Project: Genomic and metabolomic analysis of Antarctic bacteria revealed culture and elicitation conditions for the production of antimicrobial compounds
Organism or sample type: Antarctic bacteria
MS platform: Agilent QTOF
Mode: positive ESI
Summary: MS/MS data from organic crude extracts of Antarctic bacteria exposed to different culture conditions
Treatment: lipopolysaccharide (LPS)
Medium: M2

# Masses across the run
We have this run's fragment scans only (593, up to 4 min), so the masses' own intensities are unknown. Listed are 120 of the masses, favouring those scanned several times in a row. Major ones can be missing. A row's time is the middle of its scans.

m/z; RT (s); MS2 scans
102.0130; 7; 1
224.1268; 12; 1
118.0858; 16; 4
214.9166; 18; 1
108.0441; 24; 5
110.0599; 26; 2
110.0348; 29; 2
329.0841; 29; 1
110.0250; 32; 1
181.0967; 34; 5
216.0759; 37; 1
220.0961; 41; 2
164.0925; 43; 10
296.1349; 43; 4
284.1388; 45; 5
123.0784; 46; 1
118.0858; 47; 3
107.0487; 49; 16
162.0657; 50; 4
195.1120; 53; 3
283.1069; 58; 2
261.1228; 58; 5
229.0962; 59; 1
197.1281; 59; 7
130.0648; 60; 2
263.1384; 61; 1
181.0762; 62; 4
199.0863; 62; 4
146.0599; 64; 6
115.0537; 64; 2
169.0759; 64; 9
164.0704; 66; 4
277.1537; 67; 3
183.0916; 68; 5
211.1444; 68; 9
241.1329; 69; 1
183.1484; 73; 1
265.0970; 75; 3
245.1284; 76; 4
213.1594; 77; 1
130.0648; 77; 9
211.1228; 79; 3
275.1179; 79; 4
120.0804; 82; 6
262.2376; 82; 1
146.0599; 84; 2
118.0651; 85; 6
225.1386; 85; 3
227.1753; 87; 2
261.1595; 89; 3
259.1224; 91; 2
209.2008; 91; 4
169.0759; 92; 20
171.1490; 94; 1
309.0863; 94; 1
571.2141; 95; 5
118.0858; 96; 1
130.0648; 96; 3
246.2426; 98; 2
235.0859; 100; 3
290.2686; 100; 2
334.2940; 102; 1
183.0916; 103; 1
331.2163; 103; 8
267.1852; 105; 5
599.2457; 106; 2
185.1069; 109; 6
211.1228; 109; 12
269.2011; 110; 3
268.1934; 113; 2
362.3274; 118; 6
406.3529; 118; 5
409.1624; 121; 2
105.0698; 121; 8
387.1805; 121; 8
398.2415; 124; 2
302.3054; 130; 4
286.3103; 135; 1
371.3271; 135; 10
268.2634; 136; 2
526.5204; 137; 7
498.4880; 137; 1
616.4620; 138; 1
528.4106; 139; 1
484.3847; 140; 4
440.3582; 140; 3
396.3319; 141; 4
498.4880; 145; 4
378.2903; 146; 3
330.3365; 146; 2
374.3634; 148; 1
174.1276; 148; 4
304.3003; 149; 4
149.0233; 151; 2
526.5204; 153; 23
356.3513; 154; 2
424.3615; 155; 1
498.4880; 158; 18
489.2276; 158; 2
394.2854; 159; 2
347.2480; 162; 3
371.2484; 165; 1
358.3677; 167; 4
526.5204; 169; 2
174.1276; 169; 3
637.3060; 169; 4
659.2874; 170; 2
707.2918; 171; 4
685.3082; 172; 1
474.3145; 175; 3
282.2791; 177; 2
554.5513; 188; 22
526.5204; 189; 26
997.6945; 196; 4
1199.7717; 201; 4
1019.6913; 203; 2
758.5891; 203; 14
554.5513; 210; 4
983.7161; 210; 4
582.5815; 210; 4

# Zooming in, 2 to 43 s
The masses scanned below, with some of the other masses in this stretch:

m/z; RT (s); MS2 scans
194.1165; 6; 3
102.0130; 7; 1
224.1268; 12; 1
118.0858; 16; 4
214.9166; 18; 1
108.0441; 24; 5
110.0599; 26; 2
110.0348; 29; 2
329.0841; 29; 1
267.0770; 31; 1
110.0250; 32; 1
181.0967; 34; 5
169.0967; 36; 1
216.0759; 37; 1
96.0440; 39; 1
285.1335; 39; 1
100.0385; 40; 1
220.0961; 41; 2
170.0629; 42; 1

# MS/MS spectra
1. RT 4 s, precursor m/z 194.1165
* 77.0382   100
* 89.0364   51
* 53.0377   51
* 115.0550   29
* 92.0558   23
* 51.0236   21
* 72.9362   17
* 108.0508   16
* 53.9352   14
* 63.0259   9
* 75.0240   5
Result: The ion is C11H16NO2+. Confidence 1.00.
Annotated peaks:
51.0236 C4H3+ (loss of C7H13NO2)
53.0377 C4H5+ (loss of C7H11NO2)
77.0382 C6H5+ (loss of C5H11NO2)
115.0550 C9H7+

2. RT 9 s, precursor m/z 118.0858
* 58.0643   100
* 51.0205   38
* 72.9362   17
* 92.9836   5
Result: The ion is C5H12NO2+. Confidence 0.99.
Annotated peaks:
58.0643 C3H8N+ (loss of C2H4O2)

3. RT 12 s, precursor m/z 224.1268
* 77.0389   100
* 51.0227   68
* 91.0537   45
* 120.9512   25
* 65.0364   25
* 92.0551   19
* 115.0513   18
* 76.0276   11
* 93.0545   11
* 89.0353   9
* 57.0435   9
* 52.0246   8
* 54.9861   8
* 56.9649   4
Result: The ion is C12H18NO3+. A better scan would help confirm this. Confidence 0.98.
Annotated peaks:
51.0227 C4H3+ (loss of C8H15NO3)
77.0389 C6H5+ (loss of C6H13NO3)
91.0537 C7H7+ (loss of C5H11NO3)
93.0545 C3H9O3+ (loss of C9H9N)

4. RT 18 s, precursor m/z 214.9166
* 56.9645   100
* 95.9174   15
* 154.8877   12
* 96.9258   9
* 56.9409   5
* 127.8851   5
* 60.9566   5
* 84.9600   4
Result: Likely inorganic or metal-containing ion. Confidence 0.80.

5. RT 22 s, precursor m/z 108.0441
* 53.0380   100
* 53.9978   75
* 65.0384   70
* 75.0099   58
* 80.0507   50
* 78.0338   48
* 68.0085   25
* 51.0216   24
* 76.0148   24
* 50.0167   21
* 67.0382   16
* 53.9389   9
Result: The ion is C6H6NO+. Confidence 0.98.
Annotated peaks:
51.0216 C4H3+ (loss of C2H3NO)
53.0380 C4H5+ (loss of C2HNO)
53.9978 C2NO+ (loss of C4H6)
65.0384 C5H5+ (loss of HNCO)
78.0338 C5H4N+ (loss of CH2O)
80.0507 C5H6N+ (loss of CO)

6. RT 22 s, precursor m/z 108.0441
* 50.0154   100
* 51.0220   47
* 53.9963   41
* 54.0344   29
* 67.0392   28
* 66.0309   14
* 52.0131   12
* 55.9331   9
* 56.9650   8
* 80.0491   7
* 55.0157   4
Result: C6H6NO+; most likely C6H5NO as [M+H]+. No structure assigned. Confidence 0.87.
Annotated peaks:
51.0220 C4H3+ (loss of C2H3NO)
53.9963 C2NO+ (loss of C4H6)
54.0344 C3H4N+ (loss of C3H2O)
80.0491 C5H6N+ (loss of CO)

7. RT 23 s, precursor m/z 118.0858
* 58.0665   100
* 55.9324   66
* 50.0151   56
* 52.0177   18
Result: The ion is C5H12NO2+. Confidence 0.99.
Annotated peaks:
58.0665 C3H8N+ (loss of C2H4O2)

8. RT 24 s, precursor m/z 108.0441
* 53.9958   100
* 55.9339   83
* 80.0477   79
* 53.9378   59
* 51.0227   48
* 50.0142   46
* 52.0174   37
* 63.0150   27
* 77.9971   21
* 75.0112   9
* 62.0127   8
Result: C6H6NO+; most likely C6H5NO as [M+H]+. No structure assigned. Confidence 0.81.
Possible structures for C6H5NO [M+H]+ (probability):
Pyridine-3-carbaldehyde, O=Cc1cccnc1: 17%
something else: 83%
Annotated peaks:
51.0227 C4H3+ (loss of C2H3NO)
52.0174 C3H2N+ (loss of C3H4O)
53.9958 C2NO+ (loss of C4H6)
77.9971 C4NO+ (loss of C2H6)
80.0477 C5H6N+ (loss of CO)

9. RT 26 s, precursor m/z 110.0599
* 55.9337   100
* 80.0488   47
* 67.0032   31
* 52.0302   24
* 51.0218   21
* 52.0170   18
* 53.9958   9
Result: C6H8NO+; most likely C6H7NO as [M+H]+. No structure assigned. Some main peaks are unassigned, so the spectrum may be mixed.

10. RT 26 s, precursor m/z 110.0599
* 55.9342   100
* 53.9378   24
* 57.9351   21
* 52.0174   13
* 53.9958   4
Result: Tentative composition C6H8NO+. Some main peaks are unassigned, so the spectrum may be mixed.

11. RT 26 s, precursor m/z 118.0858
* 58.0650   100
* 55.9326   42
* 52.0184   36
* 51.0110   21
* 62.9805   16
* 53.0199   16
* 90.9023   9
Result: Tentative composition C5H12NO2+. Confidence 0.89.
Annotated peaks:
52.0184 C3H2N+
58.0650 C3H8N+ (loss of C2H4O2)

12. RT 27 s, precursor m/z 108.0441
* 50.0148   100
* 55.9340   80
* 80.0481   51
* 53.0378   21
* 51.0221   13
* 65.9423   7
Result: C6H6NO+; most likely C6H5NO as [M+H]+. No structure assigned. Confidence 0.79.
Possible structures for C6H5NO [M+H]+ (probability):
5-methylidenepyridin-2-one, C=C1C=CC(=O)N=C1: 4%
Pyridine-3-carbaldehyde, O=Cc1cccnc1: 3%
3-methylidenepyridin-2-one, C=C1C=CC=NC1=O: 3%
something else: 90%
Annotated peaks:
51.0221 C4H3+ (loss of C2H3NO)
53.0378 C4H5+ (loss of C2HNO)
80.0481 C5H6N+ (loss of CO)

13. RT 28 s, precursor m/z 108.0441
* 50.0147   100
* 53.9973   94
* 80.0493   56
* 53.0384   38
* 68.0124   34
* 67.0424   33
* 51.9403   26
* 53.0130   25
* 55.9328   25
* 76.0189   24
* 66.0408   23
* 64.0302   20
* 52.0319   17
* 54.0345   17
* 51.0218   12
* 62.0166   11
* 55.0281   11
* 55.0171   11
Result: C6H6NO+; most likely C6H5NO as [M+H]+. No structure assigned. Confidence 0.86.
Annotated peaks:
51.0218 C4H3+ (loss of C2H3NO)
53.0384 C4H5+ (loss of C2HNO)
53.9973 C2NO+ (loss of C4H6)
54.0345 C3H4N+ (loss of C3H2O)
55.0171 C3H3O+ (loss of C3H3N)
68.0124 C3H2NO+ (loss of C3H4)
80.0493 C5H6N+ (loss of CO)

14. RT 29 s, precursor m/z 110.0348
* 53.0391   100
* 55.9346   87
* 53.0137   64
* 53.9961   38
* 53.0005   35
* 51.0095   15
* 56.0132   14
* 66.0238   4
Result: Fragments with one fitting formula: 56.0132 C2H2NO+, 53.0391 C4H5+, 53.0137 C2HN2+. Formula: undetermined. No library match.

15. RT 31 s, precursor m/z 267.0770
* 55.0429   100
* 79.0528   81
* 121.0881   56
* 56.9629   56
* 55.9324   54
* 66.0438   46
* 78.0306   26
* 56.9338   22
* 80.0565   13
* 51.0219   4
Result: Tentative composition C15H11N2O3+. A better scan would help confirm this.

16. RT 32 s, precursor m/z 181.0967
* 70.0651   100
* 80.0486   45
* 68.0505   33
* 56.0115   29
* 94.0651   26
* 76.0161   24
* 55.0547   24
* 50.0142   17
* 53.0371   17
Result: The ion is C9H13N2O2+. Confidence 1.00.
Annotated peaks:
53.0371 C4H5+ (loss of C5H8N2O2)
55.0547 C4H7+ (loss of C5H6N2O2)
56.0115 C2H2NO+ (loss of C7H11NO)
68.0505 C4H6N+ (loss of C5H7NO2)
70.0651 C4H8N+ (loss of C5H5NO2)
80.0486 C5H6N+ (loss of C4H7NO2)
94.0651 C6H8N+ (loss of C3H5NO2)

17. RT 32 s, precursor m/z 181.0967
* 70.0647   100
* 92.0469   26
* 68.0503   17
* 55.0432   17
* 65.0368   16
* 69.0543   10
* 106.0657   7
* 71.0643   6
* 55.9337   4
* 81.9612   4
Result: The ion is C9H13N2O2+. Confidence 0.99.
Annotated peaks:
65.0368 C5H5+ (loss of C4H8N2O2)
68.0503 C4H6N+ (loss of C5H7NO2)
70.0647 C4H8N+ (loss of C5H5NO2)
106.0657 C7H8N+ (loss of C2H5NO2)

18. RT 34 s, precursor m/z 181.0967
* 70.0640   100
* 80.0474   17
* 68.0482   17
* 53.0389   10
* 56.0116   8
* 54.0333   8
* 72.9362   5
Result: The ion is C9H13N2O2+. Confidence 1.00.
Annotated peaks:
53.0389 C4H5+ (loss of C5H8N2O2)
54.0333 C3H4N+ (loss of C6H9NO2)
56.0116 C2H2NO+ (loss of C7H11NO)
68.0482 C4H6N+ (loss of C5H7NO2)
70.0640 C4H8N+ (loss of C5H5NO2)

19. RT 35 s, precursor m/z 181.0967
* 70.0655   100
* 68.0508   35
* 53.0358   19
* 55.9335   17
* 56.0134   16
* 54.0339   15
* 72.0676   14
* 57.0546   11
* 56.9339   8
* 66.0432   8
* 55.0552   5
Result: The ion is C9H13N2O2+. Confidence 0.99.
Annotated peaks:
54.0339 C3H4N+ (loss of C6H9NO2)
55.0552 C4H7+ (loss of C5H6N2O2)
56.0134 C2H2NO+ (loss of C7H11NO)
68.0508 C4H6N+ (loss of C5H7NO2)
70.0655 C4H8N+ (loss of C5H5NO2)

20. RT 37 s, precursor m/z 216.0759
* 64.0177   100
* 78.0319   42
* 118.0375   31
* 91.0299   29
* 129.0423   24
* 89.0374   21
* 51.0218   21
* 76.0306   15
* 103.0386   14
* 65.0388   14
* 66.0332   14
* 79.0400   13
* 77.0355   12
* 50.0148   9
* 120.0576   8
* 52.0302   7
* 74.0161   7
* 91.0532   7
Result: Tentative composition C11H10N3O2+. A better scan would help confirm this. Confidence 0.85.
Annotated peaks:
51.0218 C4H3+ (loss of C7H7N3O2)
64.0177 C4H2N+ (loss of C7H8N2O2)
65.0388 C5H5+ (loss of C6H5N3O2)
66.0332 C4H4N+ (loss of C7H6N2O2)
89.0374 C7H5+ (loss of C4H5N3O2)
91.0299 C5H3N2+ (loss of C6H7NO2)
91.0532 C7H7+ (loss of C4H3N3O2)

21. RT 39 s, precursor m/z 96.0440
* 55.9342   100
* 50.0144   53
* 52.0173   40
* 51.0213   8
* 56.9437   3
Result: C5H6NO+; most likely C5H5NO as [M+H]+. No structure assigned. Some main peaks are unassigned, so the spectrum may be mixed.

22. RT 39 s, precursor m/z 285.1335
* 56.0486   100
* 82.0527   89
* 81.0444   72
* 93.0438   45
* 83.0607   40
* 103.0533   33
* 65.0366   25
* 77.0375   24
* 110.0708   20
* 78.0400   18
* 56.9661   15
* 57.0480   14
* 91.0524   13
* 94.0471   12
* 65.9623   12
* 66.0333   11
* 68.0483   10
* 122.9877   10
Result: Fragments with one fitting formula: 83.0607 C4H7N2+, 56.0486 C3H6N+. Ranked ion formulas (unconfirmed): C15H17N4O2+, score 0.37. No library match.

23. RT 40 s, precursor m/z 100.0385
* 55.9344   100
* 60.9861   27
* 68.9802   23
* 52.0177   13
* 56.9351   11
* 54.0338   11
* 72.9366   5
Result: C4H6NO2+; most likely C4H5NO2 as [M+H]+. No structure assigned. Some main peaks are unassigned, so the spectrum may be mixed.

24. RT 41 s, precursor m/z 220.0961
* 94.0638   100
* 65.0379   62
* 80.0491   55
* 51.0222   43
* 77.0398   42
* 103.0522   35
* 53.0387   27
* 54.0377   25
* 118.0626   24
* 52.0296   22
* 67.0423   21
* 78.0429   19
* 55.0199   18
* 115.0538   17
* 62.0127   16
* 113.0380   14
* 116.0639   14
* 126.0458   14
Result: Tentative composition C12H14NO3+. Confidence 0.83.
Annotated peaks:
51.0222 C4H3+ (loss of C8H11NO3)
53.0387 C4H5+ (loss of C8H9NO3)
65.0379 C5H5+ (loss of C7H9NO3)
77.0398 C6H5+ (loss of C6H9NO3)
80.0491 C5H6N+ (loss of C7H8O3)
94.0638 C6H8N+ (loss of C6H6O3)
113.0380 C9H5+ (loss of C3H9NO3)
115.0538 C9H7+ (loss of C3H7NO3)

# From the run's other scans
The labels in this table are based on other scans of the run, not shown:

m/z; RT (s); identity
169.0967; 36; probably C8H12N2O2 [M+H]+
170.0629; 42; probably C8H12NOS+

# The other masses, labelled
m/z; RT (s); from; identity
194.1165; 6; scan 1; C11H16NO2+
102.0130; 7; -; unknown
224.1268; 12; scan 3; probably C12H18NO3+
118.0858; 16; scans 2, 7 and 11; C5H12NO2+
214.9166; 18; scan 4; probably an inorganic or metal-containing ion
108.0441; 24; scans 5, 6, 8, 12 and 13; probably C6H5NO [M+H]+
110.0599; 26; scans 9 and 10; probably C6H7NO [M+H]+ (the spectrum may be mixed)
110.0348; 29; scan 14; unknown
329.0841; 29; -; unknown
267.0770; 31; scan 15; tentatively C15H11N2O3+
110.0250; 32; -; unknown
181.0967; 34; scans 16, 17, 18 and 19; C9H13N2O2+
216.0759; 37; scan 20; tentatively C11H10N3O2+
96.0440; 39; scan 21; probably C5H5NO [M+H]+ (the spectrum may be mixed)
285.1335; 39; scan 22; unknown
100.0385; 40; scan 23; probably C4H5NO2 [M+H]+ (the spectrum may be mixed)
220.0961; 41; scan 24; tentatively C12H14NO3+